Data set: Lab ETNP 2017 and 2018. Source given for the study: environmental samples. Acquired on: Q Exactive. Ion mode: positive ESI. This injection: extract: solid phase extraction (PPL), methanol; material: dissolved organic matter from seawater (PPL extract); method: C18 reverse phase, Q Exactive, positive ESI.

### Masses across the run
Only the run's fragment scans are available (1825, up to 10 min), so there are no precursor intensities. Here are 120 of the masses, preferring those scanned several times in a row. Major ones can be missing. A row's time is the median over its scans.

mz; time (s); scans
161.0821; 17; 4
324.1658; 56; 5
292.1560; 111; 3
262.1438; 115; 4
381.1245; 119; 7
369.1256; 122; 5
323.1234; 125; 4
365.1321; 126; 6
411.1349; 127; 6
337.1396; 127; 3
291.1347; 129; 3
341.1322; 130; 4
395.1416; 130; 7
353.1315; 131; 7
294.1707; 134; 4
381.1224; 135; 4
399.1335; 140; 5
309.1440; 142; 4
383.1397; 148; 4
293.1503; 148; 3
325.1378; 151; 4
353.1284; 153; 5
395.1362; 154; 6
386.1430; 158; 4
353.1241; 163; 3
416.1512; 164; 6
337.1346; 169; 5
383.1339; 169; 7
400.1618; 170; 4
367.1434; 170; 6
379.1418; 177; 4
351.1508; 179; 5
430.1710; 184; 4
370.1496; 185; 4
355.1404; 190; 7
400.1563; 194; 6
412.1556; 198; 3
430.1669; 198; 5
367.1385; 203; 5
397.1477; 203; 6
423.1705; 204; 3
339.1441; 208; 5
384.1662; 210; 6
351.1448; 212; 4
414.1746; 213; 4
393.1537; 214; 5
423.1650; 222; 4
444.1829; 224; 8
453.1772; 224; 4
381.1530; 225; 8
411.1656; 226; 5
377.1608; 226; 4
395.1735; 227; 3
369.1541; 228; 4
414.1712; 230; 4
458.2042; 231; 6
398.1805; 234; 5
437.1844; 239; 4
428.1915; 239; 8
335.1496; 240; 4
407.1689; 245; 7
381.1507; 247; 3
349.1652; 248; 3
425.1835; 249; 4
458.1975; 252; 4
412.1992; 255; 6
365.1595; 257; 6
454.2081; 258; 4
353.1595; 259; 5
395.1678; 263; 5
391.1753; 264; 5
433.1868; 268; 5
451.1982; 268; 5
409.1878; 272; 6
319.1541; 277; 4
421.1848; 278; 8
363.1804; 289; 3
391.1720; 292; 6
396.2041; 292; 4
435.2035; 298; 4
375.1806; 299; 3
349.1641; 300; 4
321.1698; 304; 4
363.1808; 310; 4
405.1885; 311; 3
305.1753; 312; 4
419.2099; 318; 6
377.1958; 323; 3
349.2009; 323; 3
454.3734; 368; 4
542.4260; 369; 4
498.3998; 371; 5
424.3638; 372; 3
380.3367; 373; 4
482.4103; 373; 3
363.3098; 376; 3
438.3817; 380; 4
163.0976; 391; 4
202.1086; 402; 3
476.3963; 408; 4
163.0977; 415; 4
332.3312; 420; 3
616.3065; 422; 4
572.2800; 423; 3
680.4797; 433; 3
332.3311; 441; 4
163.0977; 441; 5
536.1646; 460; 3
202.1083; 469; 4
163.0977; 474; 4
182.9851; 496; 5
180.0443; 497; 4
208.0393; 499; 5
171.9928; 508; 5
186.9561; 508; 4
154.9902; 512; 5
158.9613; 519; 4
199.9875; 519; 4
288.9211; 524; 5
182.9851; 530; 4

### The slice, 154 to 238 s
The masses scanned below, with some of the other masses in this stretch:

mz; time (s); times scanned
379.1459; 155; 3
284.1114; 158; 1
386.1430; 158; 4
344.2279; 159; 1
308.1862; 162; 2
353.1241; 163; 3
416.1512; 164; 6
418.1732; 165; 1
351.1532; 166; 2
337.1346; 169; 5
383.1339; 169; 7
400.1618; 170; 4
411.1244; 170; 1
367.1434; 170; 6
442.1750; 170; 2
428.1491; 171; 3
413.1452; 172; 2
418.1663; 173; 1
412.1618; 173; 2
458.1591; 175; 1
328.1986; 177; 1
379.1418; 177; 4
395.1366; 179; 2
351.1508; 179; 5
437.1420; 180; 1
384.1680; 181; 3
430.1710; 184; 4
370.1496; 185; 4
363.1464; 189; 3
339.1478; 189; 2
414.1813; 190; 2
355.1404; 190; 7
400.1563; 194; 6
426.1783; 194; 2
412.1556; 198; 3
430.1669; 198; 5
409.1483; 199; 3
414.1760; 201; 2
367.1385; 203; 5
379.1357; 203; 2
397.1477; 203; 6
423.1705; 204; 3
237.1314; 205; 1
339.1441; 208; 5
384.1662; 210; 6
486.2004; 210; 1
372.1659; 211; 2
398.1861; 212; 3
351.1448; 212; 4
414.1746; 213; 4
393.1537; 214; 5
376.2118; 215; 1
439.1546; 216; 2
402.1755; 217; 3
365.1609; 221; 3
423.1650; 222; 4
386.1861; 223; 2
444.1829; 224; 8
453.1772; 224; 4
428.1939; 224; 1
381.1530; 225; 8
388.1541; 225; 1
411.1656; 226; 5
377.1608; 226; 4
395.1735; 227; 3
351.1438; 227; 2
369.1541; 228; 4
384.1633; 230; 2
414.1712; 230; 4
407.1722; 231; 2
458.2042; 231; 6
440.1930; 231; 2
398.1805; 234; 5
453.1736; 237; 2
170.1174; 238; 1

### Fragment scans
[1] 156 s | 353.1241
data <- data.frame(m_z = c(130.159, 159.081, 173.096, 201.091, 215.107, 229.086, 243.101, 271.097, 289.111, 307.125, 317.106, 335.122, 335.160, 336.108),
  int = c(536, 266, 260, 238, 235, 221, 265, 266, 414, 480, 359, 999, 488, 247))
Ion formula probably C17H21O8+.

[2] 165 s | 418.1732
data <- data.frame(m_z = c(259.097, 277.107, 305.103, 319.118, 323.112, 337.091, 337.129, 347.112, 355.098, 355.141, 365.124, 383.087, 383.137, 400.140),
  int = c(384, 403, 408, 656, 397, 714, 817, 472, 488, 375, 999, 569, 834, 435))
Precursor loses H2O + NH3 to 383.137. No confident formula. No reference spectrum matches.

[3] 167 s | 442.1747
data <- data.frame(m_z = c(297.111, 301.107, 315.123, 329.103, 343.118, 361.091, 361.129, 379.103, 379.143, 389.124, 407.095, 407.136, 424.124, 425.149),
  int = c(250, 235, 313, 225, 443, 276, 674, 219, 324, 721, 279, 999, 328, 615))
Precursor loses NH3 to 425.149. No confident formula. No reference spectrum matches.

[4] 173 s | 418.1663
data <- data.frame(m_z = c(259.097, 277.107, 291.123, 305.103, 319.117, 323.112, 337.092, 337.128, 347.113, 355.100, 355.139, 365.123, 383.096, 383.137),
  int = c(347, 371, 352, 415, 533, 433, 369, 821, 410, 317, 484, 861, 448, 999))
No confident formula. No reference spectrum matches.

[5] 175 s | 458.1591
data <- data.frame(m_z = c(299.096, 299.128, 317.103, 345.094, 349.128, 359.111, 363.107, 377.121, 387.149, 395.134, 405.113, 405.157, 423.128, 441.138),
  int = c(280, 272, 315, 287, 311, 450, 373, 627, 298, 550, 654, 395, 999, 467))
Reads as metal adduct ion. Estimated probability 0.59.

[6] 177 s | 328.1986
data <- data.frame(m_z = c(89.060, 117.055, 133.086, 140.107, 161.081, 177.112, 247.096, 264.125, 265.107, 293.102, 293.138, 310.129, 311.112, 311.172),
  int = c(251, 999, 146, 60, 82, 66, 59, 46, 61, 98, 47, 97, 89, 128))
Precursor loses NH3 to 311.172. Low-mass fragments fit 140.107 C8H14NO+, 133.086 C6H13O3+, 117.055 C5H9O3+, 89.060 C4H9O2+. Often a marker: 89.060 (polyethylene glycol unit); isomers are possible. No confident formula. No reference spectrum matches.

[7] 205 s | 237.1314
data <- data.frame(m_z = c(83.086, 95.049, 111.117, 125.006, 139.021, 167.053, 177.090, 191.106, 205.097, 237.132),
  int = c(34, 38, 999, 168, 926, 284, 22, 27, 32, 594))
Ion formula C14H21OS+; adduct and structure open. Estimated probability 1.00.
Peak assignments: 111.117 C8H15+ | 125.006 C6H5OS+ | 139.021 C7H7OS+ (loss of C7H14) | 167.053 C9H11OS+ (loss of C5H10) | 237.132 C14H21OS+ (precursor)

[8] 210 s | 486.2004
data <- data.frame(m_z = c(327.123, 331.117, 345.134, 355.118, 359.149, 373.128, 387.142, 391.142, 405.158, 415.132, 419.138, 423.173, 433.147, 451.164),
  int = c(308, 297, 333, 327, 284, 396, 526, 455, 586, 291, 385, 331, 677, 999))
Precursor loses H2O + NH3 to 451.164. No confident formula. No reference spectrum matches.

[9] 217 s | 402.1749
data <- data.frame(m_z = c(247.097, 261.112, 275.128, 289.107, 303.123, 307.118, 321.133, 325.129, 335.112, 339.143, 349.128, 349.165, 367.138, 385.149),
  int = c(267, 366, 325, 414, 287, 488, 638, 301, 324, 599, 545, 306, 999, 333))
C18H28NO9+; most likely C18H24O9 as [M+NH4]+. No structure assigned. Estimated probability 0.99.
Peak assignments: 261.112 C15H17O4+ | 275.128 C16H19O4+ | 289.107 C16H17O5+ | 303.123 C17H19O5+ | 307.118 C16H19O6+ | 321.133 C17H21O6+ | 325.129 C16H21O7+ (loss of C2H7NO2) | 335.112 C17H19O7+ | 339.143 C17H23O7+ (loss of CH5NO2) | 349.128 C18H21O7+ (loss of 2 H2O + NH3) | 367.138 C18H23O8+ (loss of H2O + NH3) | 385.149 C18H25O9+ (loss of NH3)

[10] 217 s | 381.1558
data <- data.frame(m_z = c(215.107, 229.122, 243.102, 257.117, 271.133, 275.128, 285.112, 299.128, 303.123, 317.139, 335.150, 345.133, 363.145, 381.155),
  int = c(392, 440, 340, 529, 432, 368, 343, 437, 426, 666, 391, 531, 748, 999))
C19H25O8+; most likely C19H24O8 as [M+H]+. No structure assigned. Estimated probability 0.92.
Peak assignments: 215.107 C14H15O2+ | 229.122 C15H17O2+ | 243.102 C15H15O3+ | 257.117 C16H17O3+ | 271.133 C17H19O3+ | 275.128 C16H19O4+ | 285.112 C17H17O4+ | 299.128 C18H19O4+ | 303.123 C17H19O5+ (loss of C2H6O3) | 317.139 C18H21O5+ (loss of CH2O2 + H2O) | 335.150 C18H23O6+ (loss of CH2O2) | 345.133 C19H21O6+ (loss of 2 H2O) | 363.145 C19H23O7+ (loss of H2O) | 381.155 C19H25O8+ (precursor)

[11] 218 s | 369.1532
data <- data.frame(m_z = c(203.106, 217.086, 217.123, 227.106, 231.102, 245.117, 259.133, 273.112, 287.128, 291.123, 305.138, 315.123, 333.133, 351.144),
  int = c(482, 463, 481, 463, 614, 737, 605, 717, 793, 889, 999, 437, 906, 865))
C18H25O8+; most likely C18H24O8 as [M+H]+. No structure assigned. Estimated probability 0.89.
Peak assignments: 203.106 C13H15O2+ | 217.086 C13H13O3+ | 217.123 C14H17O2+ | 227.106 C15H15O2+ | 231.102 C14H15O3+ | 245.117 C15H17O3+ | 259.133 C16H19O3+ | 273.112 C16H17O4+ | 287.128 C17H19O4+ | 291.123 C16H19O5+ (loss of C2H6O3) | 305.138 C17H21O5+ (loss of CH2O2 + H2O) | 315.123 C18H19O5+ (loss of 3 H2O) | 333.133 C18H21O6+ (loss of 2 H2O) | 351.144 C18H23O7+ (loss of H2O)

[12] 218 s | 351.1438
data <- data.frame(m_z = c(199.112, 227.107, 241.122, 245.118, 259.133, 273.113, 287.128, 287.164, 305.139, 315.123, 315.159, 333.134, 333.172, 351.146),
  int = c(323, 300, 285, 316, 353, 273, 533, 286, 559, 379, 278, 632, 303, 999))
Ion formula C18H23O7+; adduct and structure open. Estimated probability 1.00.
Peak assignments: 199.112 C14H15O+ | 227.107 C15H15O2+ | 241.122 C16H17O2+ | 245.118 C15H17O3+ | 259.133 C16H19O3+ (loss of C2H4O4) | 273.113 C16H17O4+ (loss of C2H6O3) | 287.128 C17H19O4+ (loss of CH2O2 + H2O) | 305.139 C17H21O5+ (loss of CH2O2) | 315.123 C18H19O5+ (loss of 2 H2O) | 333.134 C18H21O6+ (loss of H2O) | 351.146 C18H23O7+ (precursor)

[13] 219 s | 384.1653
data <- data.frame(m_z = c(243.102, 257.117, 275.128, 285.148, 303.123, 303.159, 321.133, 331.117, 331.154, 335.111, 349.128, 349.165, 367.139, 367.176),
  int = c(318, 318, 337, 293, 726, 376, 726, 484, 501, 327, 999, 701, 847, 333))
Ion formula C18H26NO8+; adduct and structure open. Estimated probability 1.00.
Peak assignments: 243.102 C15H15O3+ | 257.117 C16H17O3+ | 275.128 C16H19O4+ | 303.123 C17H19O5+ | 321.133 C17H21O6+ (loss of CH5NO2) | 331.117 C18H19O6+ (loss of 2 H2O + NH3) | 335.111 C17H19O7+ | 349.128 C18H21O7+ (loss of H2O + NH3) | 367.139 C18H23O8+ (loss of NH3)

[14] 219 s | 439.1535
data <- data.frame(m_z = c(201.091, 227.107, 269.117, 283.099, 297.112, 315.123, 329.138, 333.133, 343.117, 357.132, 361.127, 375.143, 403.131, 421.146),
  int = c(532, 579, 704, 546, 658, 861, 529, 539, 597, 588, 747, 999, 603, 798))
Reads as metal adduct ion. Estimated probability 0.56.

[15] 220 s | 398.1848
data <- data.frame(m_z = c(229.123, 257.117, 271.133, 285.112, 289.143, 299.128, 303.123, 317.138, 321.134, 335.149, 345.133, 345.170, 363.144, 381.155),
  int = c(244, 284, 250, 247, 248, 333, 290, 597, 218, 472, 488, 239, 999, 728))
No confident formula. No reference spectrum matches.

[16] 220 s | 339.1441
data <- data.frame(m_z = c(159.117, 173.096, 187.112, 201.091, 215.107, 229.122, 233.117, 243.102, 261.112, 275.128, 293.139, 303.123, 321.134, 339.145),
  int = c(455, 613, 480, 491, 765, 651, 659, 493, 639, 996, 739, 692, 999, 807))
C17H23O7+; most likely C17H22O7 as [M+H]+. No structure assigned. Estimated probability 0.96.
Peak assignments: 159.117 C12H15+ | 173.096 C12H13O+ | 187.112 C13H15O+ | 201.091 C13H13O2+ | 215.107 C14H15O2+ | 229.122 C15H17O2+ | 233.117 C14H17O3+ | 243.102 C15H15O3+ | 261.112 C15H17O4+ (loss of C2H6O3) | 275.128 C16H19O4+ (loss of CH2O2 + H2O) | 293.139 C16H21O5+ (loss of CH2O2) | 303.123 C17H19O5+ (loss of 2 H2O) | 321.134 C17H21O6+ (loss of H2O) | 339.145 C17H23O7+ (precursor)

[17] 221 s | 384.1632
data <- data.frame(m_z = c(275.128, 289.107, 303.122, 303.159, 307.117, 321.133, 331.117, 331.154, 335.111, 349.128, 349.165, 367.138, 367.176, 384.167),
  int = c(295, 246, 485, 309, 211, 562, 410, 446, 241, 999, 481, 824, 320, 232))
C18H26NO8+; most likely C18H22O8 as [M+NH4]+. No structure assigned. Estimated probability 0.98.
Peak assignments: 275.128 C16H19O4+ | 289.107 C16H17O5+ | 303.122 C17H19O5+ | 307.117 C16H19O6+ (loss of C2H7NO2) | 321.133 C17H21O6+ (loss of CH5NO2) | 331.117 C18H19O6+ (loss of 2 H2O + NH3) | 349.128 C18H21O7+ (loss of H2O + NH3) | 367.138 C18H23O8+ (loss of NH3) | 384.167 C18H26NO8+ (precursor)

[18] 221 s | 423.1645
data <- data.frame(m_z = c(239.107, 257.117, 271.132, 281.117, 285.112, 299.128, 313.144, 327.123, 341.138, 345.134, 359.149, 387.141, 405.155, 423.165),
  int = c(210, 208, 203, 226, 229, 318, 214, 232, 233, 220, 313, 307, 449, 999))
C21H27O9+; most likely C21H26O9 as [M+H]+. No structure assigned. Estimated probability 0.87.
Peak assignments: 239.107 C16H15O2+ | 257.117 C16H17O3+ | 271.132 C17H19O3+ | 281.117 C18H17O3+ | 285.112 C17H17O4+ | 299.128 C18H19O4+ | 313.144 C19H21O4+ | 327.123 C19H19O5+ | 341.138 C20H21O5+ | 345.134 C19H21O6+ (loss of C2H6O3) | 359.149 C20H23O6+ (loss of CH2O2 + H2O) | 405.155 C21H25O8+ (loss of H2O) | 423.165 C21H27O9+ (precursor)

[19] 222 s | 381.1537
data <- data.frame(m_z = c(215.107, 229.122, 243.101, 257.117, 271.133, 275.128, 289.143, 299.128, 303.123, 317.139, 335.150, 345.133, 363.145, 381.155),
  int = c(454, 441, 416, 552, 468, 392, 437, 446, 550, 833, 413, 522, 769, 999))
Ion formula C19H25O8+; adduct and structure open. Estimated probability 1.00.
Peak assignments: 215.107 C14H15O2+ | 229.122 C15H17O2+ | 243.101 C15H15O3+ | 257.117 C16H17O3+ | 271.133 C17H19O3+ | 275.128 C16H19O4+ | 289.143 C17H21O4+ (loss of C2H4O4) | 299.128 C18H19O4+ | 303.123 C17H19O5+ (loss of C2H6O3) | 317.139 C18H21O5+ (loss of CH2O2 + H2O) | 335.150 C18H23O6+ (loss of CH2O2) | 345.133 C19H21O6+ (loss of 2 H2O) | 363.145 C19H23O7+ (loss of H2O) | 381.155 C19H25O8+ (precursor)

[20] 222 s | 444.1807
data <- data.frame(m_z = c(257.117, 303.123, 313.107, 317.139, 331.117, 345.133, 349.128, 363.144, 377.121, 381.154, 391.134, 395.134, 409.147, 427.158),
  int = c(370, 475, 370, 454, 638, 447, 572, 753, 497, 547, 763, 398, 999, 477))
Reads as metal adduct ion. Estimated probability 0.62.

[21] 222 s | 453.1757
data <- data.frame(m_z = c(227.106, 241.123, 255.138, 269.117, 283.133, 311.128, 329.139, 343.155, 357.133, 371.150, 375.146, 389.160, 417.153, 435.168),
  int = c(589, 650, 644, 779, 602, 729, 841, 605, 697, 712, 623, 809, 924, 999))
C22H29O10+; most likely C22H28O10 as [M+H]+. No structure assigned. This scan alone may not settle the call. Estimated probability 0.81.
Peak assignments: 227.106 C15H15O2+ | 241.123 C16H17O2+ | 255.138 C17H19O2+ | 269.117 C17H17O3+ | 283.133 C18H19O3+ | 311.128 C19H19O4+ | 329.139 C19H21O5+ | 343.155 C20H23O5+ | 357.133 C20H21O6+ | 371.150 C21H23O6+ | 389.160 C21H25O7+ (loss of CH2O2 + H2O) | 417.153 C22H25O8+ (loss of 2 H2O)

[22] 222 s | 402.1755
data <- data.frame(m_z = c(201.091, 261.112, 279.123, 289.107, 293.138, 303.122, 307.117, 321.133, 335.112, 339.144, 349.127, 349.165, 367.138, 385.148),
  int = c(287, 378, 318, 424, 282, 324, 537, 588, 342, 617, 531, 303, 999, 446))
C18H28NO9+; most likely C18H24O9 as [M+NH4]+. No structure assigned. Estimated probability 0.97.
Peak assignments: 201.091 C13H13O2+ | 261.112 C15H17O4+ | 279.123 C15H19O5+ | 289.107 C16H17O5+ | 293.138 C16H21O5+ | 303.122 C17H19O5+ | 307.117 C16H19O6+ | 321.133 C17H21O6+ | 335.112 C17H19O7+ | 339.144 C17H23O7+ (loss of CH5NO2) | 349.127 C18H21O7+ (loss of 2 H2O + NH3) | 367.138 C18H23O8+ (loss of H2O + NH3) | 385.148 C18H25O9+ (loss of NH3)

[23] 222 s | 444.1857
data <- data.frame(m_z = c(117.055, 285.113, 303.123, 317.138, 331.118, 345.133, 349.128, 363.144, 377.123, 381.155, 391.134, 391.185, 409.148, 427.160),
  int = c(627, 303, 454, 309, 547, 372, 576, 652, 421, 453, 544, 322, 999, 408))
Ion formula C20H30NO10+; adduct and structure open. Estimated probability 1.00.
Peak assignments: 117.055 C5H9O3+ | 285.113 C17H17O4+ | 303.123 C17H19O5+ | 317.138 C18H21O5+ | 331.118 C18H19O6+ | 345.133 C19H21O6+ | 349.128 C18H21O7+ | 363.144 C19H23O7+ | 377.123 C19H21O8+ | 381.155 C19H25O8+ (loss of CH5NO2) | 391.185 C17H29NO9+• | 409.148 C20H25O9+ (loss of H2O + NH3) | 427.160 C20H27O10+ (loss of NH3)

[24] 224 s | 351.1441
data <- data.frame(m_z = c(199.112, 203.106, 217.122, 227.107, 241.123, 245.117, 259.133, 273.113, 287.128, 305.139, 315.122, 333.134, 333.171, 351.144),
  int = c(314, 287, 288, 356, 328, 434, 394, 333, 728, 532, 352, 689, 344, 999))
Comes out with scan 11, and together they fit one molecule, C18H24O8, as [M+H]+ there and [M+H-H2O]+ here. That would make the ion C18H23O7+.
Peak assignments: 199.112 C14H15O+ | 203.106 C13H15O2+ | 217.122 C14H17O2+ | 227.107 C15H15O2+ | 241.123 C16H17O2+ | 245.117 C15H17O3+ | 259.133 C16H19O3+ (loss of C2H4O4) | 273.113 C16H17O4+ (loss of C2H6O3) | 287.128 C17H19O4+ (loss of CH2O2 + H2O) | 305.139 C17H21O5+ (loss of CH2O2) | 315.122 C18H19O5+ (loss of 2 H2O) | 333.134 C18H21O6+ (loss of H2O) | 351.144 C18H23O7+ (precursor)

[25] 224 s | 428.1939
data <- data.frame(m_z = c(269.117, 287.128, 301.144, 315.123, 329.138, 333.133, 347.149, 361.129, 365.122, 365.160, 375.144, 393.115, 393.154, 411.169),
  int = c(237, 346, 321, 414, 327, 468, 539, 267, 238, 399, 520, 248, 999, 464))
C20H30NO9+; most likely C20H26O9 as [M+NH4]+. No structure assigned. Estimated probability 0.98.
Peak assignments: 269.117 C17H17O3+ | 287.128 C17H19O4+ | 301.144 C18H21O4+ | 315.123 C18H19O5+ | 329.138 C19H21O5+ | 333.133 C18H21O6+ | 347.149 C19H23O6+ | 361.129 C19H21O7+ | 365.122 C18H21O8+ | 365.160 C19H25O7+ (loss of CH5NO2) | 375.144 C20H23O7+ (loss of 2 H2O + NH3) | 393.154 C20H25O8+ (loss of H2O + NH3)

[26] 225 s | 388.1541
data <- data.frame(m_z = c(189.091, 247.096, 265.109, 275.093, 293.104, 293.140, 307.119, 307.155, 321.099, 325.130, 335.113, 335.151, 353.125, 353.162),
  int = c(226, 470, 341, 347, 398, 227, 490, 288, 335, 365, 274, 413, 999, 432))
No confident formula. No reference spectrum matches.

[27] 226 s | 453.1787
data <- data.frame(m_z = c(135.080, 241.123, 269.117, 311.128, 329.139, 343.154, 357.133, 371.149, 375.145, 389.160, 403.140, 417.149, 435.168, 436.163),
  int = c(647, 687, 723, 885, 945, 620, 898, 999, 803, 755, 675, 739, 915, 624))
Best formula C21H21FN8O3 as [M+H]+; not identified further.
Peak assignments: 135.080 C9H11O+ | 343.154 C19H17N7+• | 403.140 C20H17N7O3+• | 435.168 C21H20FN8O2+ (loss of H2O)

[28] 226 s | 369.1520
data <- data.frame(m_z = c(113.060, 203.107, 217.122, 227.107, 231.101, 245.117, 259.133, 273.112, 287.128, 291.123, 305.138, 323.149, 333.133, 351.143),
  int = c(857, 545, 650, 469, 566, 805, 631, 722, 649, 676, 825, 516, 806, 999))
C18H25O8+; most likely C18H24O8 as [M+H]+. No structure assigned. Estimated probability 0.88.
Peak assignments: 113.060 C6H9O2+ | 203.107 C13H15O2+ | 217.122 C14H17O2+ | 227.107 C15H15O2+ | 231.101 C14H15O3+ | 245.117 C15H17O3+ | 259.133 C16H19O3+ | 273.112 C16H17O4+ | 287.128 C17H19O4+ | 291.123 C16H19O5+ (loss of C2H6O3) | 305.138 C17H21O5+ (loss of CH2O2 + H2O) | 323.149 C17H23O6+ (loss of CH2O2) | 333.133 C18H21O6+ (loss of 2 H2O) | 351.143 C18H23O7+ (loss of H2O)

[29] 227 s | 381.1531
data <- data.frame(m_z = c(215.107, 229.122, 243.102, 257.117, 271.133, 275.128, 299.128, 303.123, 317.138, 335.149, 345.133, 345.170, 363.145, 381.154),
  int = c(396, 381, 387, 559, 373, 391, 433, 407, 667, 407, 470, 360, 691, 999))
C19H25O8+; most likely C19H24O8 as [M+H]+. No structure assigned. Estimated probability 0.92.
Peak assignments: 215.107 C14H15O2+ | 229.122 C15H17O2+ | 243.102 C15H15O3+ | 257.117 C16H17O3+ | 271.133 C17H19O3+ | 275.128 C16H19O4+ | 299.128 C18H19O4+ | 303.123 C17H19O5+ (loss of C2H6O3) | 317.138 C18H21O5+ (loss of CH2O2 + H2O) | 335.149 C18H23O6+ (loss of CH2O2) | 345.133 C19H21O6+ (loss of 2 H2O) | 363.145 C19H23O7+ (loss of H2O) | 381.154 C19H25O8+ (precursor)

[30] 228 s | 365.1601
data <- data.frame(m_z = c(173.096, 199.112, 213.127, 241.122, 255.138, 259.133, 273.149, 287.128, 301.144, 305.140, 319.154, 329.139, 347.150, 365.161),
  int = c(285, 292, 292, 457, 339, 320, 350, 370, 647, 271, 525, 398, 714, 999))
C19H25O7+; most likely C19H24O7 as [M+H]+. No structure assigned. Estimated probability 0.97.
Peak assignments: 173.096 C12H13O+ | 199.112 C14H15O+ | 213.127 C15H17O+ | 241.122 C16H17O2+ | 255.138 C17H19O2+ | 259.133 C16H19O3+ | 273.149 C17H21O3+ (loss of C2H4O4) | 287.128 C17H19O4+ (loss of C2H6O3) | 301.144 C18H21O4+ (loss of CH2O2 + H2O) | 319.154 C18H23O5+ (loss of CH2O2) | 329.139 C19H21O5+ (loss of 2 H2O) | 347.150 C19H23O6+ (loss of H2O) | 365.161 C19H25O7+ (precursor)

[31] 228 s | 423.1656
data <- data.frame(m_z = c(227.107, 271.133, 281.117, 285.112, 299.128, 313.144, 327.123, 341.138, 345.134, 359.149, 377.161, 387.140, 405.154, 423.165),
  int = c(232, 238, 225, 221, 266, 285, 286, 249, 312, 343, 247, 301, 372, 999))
Ion formula C21H27O9+; adduct and structure open. Estimated probability 0.97.
Peak assignments: 227.107 C15H15O2+ | 271.133 C17H19O3+ | 281.117 C18H17O3+ | 285.112 C17H17O4+ | 299.128 C18H19O4+ | 313.144 C19H21O4+ | 327.123 C19H19O5+ | 341.138 C20H21O5+ | 345.134 C19H21O6+ (loss of C2H6O3) | 359.149 C20H23O6+ (loss of CH2O2 + H2O) | 377.161 C20H25O7+ (loss of CH2O2) | 405.154 C21H25O8+ (loss of H2O) | 423.165 C21H27O9+ (precursor)

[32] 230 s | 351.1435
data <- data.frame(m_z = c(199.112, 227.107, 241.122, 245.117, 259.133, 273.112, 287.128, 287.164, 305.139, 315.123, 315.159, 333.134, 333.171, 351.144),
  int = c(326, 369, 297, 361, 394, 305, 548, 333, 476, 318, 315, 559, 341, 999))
This mass peaks at the same time as that of scan 11, and the two masses fit one molecule, C18H24O8, as [M+H]+ there and [M+H-H2O]+ here. The ion is then C18H23O7+.
Peak assignments: 199.112 C14H15O+ | 227.107 C15H15O2+ | 241.122 C16H17O2+ | 245.117 C15H17O3+ | 259.133 C16H19O3+ (loss of C2H4O4) | 273.112 C16H17O4+ (loss of C2H6O3) | 287.128 C17H19O4+ (loss of CH2O2 + H2O) | 305.139 C17H21O5+ (loss of CH2O2) | 315.123 C18H19O5+ (loss of 2 H2O) | 333.134 C18H21O6+ (loss of H2O) | 351.144 C18H23O7+ (precursor)

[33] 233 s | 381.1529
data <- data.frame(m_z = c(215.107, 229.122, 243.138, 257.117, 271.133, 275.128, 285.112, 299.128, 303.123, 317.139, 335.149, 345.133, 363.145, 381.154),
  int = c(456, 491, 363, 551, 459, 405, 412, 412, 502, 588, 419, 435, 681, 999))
C19H25O8+; most likely C19H24O8 as [M+H]+. No structure assigned. Estimated probability 0.92.
Peak assignments: 215.107 C14H15O2+ | 229.122 C15H17O2+ | 243.138 C16H19O2+ | 257.117 C16H17O3+ | 271.133 C17H19O3+ | 275.128 C16H19O4+ | 285.112 C17H17O4+ | 299.128 C18H19O4+ | 303.123 C17H19O5+ (loss of C2H6O3) | 317.139 C18H21O5+ (loss of CH2O2 + H2O) | 335.149 C18H23O6+ (loss of CH2O2) | 345.133 C19H21O6+ (loss of 2 H2O) | 363.145 C19H23O7+ (loss of H2O) | 381.154 C19H25O8+ (precursor)

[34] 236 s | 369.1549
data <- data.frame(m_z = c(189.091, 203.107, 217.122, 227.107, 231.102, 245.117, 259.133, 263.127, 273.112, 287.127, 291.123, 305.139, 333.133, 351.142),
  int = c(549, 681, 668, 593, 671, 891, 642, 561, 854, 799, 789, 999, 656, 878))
C18H25O8+; most likely C18H24O8 as [M+H]+. No structure assigned. Estimated probability 0.91.
Peak assignments: 189.091 C12H13O2+ | 203.107 C13H15O2+ | 217.122 C14H17O2+ | 227.107 C15H15O2+ | 231.102 C14H15O3+ | 245.117 C15H17O3+ | 259.133 C16H19O3+ | 263.127 C15H19O4+ | 273.112 C16H17O4+ | 287.127 C17H19O4+ | 291.123 C16H19O5+ (loss of C2H6O3) | 305.139 C17H21O5+ (loss of CH2O2 + H2O) | 333.133 C18H21O6+ (loss of 2 H2O) | 351.142 C18H23O7+ (loss of H2O)

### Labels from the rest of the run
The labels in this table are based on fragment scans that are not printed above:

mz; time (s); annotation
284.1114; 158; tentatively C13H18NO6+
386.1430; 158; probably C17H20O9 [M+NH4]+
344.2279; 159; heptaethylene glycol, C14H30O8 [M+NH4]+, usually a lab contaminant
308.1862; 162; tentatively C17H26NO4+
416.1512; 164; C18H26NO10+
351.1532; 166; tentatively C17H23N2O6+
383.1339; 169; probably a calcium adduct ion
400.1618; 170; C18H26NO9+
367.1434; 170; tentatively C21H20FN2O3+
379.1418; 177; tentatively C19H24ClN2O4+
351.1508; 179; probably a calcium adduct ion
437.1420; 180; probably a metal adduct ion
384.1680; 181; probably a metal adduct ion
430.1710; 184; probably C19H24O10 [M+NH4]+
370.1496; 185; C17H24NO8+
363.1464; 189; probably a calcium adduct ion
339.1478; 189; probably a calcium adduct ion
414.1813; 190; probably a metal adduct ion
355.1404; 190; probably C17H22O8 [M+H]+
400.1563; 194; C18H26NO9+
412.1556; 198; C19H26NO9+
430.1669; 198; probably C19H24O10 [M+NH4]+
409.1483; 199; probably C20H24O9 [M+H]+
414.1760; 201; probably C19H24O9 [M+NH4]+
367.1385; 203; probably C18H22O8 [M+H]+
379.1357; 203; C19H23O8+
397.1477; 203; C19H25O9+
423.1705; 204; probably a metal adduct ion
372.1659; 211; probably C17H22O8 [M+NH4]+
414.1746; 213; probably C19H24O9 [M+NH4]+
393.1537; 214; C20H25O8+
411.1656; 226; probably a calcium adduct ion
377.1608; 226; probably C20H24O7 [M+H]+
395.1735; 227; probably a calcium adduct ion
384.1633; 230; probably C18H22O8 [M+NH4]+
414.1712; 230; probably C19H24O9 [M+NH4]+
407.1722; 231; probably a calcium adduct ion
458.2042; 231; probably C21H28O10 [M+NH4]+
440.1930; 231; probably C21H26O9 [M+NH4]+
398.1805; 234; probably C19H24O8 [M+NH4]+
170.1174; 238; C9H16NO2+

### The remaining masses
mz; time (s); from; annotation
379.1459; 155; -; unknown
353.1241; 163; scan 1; tentatively C17H21O8+
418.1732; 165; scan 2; unknown
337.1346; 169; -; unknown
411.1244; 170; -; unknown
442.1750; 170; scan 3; unknown
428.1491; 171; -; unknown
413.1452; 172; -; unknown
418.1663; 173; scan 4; unknown
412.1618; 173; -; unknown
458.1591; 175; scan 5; probably a metal adduct ion
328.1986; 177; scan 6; unknown
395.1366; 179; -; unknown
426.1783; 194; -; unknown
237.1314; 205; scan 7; C14H21OS+
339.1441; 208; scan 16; probably C17H22O7 [M+H]+
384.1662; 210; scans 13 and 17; probably C18H22O8 [M+NH4]+
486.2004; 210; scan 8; unknown
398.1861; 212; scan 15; unknown
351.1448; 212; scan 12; C18H23O7+
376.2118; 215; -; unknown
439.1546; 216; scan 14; probably a metal adduct ion
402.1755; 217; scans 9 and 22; probably C18H24O9 [M+NH4]+
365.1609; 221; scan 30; probably C19H24O7 [M+H]+
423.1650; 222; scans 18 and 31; probably C21H26O9 [M+H]+
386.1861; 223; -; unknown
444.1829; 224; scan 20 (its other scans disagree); probably a metal adduct ion
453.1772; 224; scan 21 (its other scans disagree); probably C22H28O10 [M+H]+
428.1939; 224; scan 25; probably C20H26O9 [M+NH4]+
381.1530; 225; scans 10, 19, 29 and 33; probably C19H24O8 [M+H]+
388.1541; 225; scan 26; unknown
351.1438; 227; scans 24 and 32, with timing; probably [M+H-H2O]+ of the molecule that gives 369.1541 (C18H24O8)
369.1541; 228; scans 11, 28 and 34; probably C18H24O8 [M+H]+
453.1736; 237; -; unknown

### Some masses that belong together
- At 228 s, 2 masses probably come from one molecule, C18H24O8: 369.1541 [M+H]+ and 351.1438 [M+H-H2O]+.